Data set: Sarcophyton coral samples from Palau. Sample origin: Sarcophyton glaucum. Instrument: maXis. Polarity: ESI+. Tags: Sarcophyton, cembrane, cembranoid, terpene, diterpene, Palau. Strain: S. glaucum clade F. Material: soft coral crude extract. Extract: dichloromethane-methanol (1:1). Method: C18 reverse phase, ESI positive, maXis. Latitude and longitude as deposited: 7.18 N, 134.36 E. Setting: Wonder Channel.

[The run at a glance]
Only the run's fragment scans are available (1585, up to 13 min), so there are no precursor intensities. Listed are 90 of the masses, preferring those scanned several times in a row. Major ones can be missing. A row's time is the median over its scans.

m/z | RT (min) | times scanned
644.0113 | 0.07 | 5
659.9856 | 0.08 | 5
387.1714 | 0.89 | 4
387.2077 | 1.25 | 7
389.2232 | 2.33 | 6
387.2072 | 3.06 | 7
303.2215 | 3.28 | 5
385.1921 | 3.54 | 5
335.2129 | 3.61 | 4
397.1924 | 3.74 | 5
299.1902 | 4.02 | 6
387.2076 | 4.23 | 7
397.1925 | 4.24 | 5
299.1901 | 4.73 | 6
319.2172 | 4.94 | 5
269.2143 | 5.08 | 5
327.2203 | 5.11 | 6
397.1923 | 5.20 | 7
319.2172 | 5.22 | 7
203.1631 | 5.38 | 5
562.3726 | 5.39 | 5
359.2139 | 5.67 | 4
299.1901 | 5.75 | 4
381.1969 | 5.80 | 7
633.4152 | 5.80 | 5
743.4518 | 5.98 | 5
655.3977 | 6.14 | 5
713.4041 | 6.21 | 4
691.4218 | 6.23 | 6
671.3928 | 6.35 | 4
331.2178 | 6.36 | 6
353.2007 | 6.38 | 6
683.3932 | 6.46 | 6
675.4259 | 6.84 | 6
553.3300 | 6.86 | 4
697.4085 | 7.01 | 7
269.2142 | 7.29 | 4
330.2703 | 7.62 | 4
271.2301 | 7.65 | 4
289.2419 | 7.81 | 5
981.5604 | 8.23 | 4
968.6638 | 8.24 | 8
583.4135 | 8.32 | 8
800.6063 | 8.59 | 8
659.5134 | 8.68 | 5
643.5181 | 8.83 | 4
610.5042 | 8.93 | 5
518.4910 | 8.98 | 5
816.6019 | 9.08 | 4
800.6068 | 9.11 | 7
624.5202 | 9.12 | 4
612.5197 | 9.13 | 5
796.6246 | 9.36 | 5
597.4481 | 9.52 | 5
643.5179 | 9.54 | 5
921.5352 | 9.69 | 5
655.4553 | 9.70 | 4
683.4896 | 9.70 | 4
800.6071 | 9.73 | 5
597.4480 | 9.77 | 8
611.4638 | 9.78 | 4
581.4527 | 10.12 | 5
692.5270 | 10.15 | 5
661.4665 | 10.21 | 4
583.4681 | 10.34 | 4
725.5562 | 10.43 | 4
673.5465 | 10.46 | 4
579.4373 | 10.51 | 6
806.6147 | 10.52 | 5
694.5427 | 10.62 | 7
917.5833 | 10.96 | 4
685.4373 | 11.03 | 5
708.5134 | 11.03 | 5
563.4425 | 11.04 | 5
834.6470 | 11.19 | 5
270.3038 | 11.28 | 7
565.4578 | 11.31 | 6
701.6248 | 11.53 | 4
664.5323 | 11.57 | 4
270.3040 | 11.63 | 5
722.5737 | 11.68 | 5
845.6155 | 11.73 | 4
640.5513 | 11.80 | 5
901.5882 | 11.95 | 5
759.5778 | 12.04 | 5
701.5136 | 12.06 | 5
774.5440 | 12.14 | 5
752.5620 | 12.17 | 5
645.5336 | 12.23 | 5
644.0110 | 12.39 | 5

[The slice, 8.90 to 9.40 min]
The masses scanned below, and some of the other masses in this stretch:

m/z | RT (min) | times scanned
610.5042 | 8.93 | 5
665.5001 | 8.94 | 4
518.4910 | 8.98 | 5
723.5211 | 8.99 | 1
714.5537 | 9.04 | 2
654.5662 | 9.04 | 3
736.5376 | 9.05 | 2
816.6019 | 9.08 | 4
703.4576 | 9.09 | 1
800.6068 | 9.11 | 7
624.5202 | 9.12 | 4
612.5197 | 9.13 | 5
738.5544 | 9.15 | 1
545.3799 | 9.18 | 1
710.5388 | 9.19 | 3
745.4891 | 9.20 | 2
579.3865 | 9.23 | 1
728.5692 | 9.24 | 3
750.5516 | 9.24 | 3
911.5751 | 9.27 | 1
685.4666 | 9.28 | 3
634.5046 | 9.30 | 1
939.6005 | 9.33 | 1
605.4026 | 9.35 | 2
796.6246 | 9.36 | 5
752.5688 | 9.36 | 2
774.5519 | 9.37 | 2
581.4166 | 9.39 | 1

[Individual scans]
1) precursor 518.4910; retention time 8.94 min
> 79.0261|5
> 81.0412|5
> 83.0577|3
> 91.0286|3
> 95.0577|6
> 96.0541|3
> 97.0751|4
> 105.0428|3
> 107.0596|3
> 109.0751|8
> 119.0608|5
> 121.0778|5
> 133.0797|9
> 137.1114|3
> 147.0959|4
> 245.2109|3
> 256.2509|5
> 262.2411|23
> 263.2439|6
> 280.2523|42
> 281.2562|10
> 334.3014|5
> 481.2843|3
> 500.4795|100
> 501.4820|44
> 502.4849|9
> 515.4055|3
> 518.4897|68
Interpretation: Losses from the precursor: H2O to 500.4795. Fragments with one fitting formula: 119.0608 C7H7N2+. Formula: undetermined. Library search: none.

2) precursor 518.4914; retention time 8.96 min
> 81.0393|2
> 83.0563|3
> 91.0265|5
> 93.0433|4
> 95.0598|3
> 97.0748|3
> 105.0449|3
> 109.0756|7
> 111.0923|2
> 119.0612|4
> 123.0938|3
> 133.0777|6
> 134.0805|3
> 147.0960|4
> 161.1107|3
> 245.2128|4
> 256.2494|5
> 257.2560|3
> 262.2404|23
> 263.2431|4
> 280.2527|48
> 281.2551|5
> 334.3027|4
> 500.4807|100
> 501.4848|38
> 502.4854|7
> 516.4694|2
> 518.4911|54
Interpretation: Losses from the precursor: H2O to 500.4807. Fragments with one fitting formula: 109.0756 C6H9N2+. Formula: undetermined. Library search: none.

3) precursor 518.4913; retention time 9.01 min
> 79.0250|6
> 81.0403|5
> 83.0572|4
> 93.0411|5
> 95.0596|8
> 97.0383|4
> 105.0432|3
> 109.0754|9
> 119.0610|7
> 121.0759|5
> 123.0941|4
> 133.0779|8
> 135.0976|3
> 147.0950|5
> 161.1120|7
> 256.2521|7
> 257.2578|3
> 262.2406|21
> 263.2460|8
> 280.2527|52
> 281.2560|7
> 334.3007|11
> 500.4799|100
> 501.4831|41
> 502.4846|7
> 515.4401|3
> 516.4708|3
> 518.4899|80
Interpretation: Losses from the precursor: H2O to 500.4799. Fragments with one fitting formula: 121.0759 C7H9N2+. Formula: undetermined. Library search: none.

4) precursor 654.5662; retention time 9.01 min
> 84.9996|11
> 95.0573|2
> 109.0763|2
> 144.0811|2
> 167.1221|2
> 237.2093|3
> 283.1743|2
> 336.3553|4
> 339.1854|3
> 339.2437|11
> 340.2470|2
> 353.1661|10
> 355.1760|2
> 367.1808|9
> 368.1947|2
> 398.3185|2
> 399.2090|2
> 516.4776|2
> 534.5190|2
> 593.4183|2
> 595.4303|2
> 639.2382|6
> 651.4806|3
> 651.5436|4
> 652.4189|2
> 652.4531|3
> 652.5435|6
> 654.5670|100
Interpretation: Fragments with one fitting formula: 144.0811 C10H10N+, 109.0763 C6H9N2+. Formula: undetermined. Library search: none.

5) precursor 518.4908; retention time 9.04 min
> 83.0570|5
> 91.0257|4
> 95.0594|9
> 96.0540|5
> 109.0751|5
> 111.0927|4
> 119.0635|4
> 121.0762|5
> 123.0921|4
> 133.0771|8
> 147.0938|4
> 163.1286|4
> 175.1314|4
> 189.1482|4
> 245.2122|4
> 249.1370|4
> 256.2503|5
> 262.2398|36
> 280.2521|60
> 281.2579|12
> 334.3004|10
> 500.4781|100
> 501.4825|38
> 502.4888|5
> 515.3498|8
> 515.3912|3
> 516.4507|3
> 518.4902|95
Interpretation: Losses from the precursor: H2O to 500.4781. Fragments with one fitting formula: 121.0762 C7H9N2+. Formula: undetermined. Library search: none.

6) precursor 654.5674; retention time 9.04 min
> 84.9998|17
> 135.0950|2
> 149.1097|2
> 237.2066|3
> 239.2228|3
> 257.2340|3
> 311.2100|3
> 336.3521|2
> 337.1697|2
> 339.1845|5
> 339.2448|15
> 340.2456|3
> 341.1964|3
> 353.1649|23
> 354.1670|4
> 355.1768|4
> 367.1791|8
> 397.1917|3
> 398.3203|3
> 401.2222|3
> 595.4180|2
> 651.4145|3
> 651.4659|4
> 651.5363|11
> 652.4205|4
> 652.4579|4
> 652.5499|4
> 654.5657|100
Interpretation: Formula: undetermined. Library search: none.

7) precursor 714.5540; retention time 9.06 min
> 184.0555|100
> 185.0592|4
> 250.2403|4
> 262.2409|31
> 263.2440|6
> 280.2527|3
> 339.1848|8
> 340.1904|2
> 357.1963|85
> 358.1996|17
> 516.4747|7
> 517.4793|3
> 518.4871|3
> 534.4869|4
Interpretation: Tentative composition C40H76NO9+. This scan alone may not settle the call. Some main peaks are unassigned, so the spectrum may be mixed.

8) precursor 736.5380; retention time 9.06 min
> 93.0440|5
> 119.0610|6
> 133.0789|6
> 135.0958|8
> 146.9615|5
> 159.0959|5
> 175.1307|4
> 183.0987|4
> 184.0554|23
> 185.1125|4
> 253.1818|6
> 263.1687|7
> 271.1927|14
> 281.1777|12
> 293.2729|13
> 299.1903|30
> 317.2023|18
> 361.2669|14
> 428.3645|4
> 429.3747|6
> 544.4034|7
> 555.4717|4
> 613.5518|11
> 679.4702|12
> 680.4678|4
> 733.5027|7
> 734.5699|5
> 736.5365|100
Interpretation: Tentative composition C40H75NNaO9+. Another ion of the same compound would help confirm this.

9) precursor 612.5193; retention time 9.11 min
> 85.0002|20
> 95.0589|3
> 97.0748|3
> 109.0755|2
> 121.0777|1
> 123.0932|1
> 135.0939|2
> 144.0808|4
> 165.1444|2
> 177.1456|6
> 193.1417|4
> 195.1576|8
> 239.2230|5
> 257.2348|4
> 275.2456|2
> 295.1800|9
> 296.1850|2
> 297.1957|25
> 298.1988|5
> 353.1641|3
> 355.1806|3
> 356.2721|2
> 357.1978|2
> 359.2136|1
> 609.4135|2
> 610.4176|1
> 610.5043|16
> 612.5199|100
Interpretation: Fragments with one fitting formula: 144.0808 C10H10N+, 109.0755 C6H9N2+. Formula: undetermined. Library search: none.

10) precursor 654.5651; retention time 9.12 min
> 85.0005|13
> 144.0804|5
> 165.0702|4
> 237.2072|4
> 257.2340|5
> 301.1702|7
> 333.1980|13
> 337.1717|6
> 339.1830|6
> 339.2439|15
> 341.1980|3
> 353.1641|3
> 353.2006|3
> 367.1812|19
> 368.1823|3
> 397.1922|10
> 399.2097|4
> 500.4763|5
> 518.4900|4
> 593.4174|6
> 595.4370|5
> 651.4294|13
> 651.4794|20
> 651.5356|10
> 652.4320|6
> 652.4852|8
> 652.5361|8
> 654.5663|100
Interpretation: Fragments with one fitting formula: 165.0702 C13H9+, 144.0804 C10H10N+. Formula: undetermined. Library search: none.

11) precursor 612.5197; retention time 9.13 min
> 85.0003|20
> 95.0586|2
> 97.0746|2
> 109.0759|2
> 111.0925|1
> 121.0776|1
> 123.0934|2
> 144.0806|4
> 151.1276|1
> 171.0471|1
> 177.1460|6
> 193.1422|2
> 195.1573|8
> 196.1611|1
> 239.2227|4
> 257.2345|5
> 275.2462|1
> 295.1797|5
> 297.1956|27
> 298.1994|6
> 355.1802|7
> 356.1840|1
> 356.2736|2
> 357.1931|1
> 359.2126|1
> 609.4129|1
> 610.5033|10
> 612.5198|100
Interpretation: Fragments with one fitting formula: 144.0806 C10H10N+, 109.0759 C6H9N2+. Formula: undetermined. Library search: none.

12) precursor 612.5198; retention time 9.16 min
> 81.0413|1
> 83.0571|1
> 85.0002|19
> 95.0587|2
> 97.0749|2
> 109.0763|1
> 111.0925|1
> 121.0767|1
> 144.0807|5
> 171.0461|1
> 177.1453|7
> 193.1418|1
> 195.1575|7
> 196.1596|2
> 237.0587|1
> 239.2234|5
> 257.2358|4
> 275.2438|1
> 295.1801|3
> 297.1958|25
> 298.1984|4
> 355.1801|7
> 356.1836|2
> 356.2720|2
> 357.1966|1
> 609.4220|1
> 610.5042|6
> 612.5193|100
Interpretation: Fragments with one fitting formula: 144.0807 C10H10N+, 109.0763 C6H9N2+. Formula: undetermined. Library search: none.

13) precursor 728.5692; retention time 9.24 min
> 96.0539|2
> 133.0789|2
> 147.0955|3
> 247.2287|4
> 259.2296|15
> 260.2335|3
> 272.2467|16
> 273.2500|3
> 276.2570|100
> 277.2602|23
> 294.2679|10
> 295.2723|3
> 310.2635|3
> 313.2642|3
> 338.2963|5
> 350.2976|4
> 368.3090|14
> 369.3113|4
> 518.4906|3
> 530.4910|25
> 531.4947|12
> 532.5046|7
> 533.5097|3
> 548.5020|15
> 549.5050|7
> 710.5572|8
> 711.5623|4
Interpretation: Tentative composition C41H78NO9+. This scan alone may not settle the call. Some main peaks are unassigned, so the spectrum may be mixed.

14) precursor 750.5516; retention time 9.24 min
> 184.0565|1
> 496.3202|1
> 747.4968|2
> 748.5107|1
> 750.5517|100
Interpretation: Tentative composition C41H77NNaO9+. Another ion of the same compound would help confirm this.

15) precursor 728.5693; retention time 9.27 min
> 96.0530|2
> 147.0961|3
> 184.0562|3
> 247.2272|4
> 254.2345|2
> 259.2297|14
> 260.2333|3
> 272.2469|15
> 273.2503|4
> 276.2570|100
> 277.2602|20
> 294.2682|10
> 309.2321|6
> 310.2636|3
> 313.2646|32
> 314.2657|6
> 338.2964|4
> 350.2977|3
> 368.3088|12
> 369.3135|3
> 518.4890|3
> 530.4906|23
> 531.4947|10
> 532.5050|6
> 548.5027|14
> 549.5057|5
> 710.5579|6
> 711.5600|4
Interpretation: Tentative composition C41H78NO9+. This scan alone may not settle the call. Some main peaks are unassigned, so the spectrum may be mixed.

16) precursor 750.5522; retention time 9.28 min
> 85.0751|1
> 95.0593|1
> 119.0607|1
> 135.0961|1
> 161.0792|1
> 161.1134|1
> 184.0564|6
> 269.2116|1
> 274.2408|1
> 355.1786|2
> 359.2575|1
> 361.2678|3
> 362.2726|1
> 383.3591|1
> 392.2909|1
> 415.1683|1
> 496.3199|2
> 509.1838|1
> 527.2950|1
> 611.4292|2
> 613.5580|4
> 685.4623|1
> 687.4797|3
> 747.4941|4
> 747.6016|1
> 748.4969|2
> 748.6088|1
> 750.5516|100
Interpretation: Tentative composition C41H77NNaO9+. Another ion of the same compound would help confirm this.

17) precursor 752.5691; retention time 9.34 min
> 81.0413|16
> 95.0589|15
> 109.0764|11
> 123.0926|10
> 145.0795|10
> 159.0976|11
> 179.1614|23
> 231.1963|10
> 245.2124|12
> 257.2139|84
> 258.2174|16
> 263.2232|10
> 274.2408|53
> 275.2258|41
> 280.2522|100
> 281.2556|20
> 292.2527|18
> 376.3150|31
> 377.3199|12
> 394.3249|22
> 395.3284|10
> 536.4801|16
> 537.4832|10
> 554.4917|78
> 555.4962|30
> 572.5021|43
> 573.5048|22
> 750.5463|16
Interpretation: Tentative composition C43H78NO9+. Another ion of the same compound would help confirm this.

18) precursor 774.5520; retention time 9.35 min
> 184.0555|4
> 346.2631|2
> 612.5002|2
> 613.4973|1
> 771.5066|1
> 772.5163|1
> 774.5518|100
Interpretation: Tentative composition C43H77NNaO9+. This scan alone may not settle the call.

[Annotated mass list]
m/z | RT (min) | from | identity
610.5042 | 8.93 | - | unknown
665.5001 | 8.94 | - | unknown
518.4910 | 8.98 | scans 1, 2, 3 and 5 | unknown
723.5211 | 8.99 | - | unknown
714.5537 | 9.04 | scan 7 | tentatively C40H76NO9+ (the spectrum may be mixed)
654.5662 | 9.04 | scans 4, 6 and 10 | unknown
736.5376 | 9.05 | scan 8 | tentatively C40H75NNaO9+
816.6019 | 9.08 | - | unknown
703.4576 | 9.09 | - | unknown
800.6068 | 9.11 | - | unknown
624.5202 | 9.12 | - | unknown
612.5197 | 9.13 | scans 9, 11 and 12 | unknown
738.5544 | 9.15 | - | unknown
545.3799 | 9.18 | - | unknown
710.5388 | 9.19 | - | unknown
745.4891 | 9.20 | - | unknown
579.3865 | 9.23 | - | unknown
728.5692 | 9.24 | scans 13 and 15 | tentatively C41H78NO9+ (the spectrum may be mixed)
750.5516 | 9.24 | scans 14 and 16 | tentatively C41H77NNaO9+
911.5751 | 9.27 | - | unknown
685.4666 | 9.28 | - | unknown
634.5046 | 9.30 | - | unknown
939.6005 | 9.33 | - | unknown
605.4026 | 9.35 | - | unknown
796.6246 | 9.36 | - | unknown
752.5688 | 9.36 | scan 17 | tentatively C43H78NO9+
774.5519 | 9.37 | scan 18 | tentatively C43H77NNaO9+
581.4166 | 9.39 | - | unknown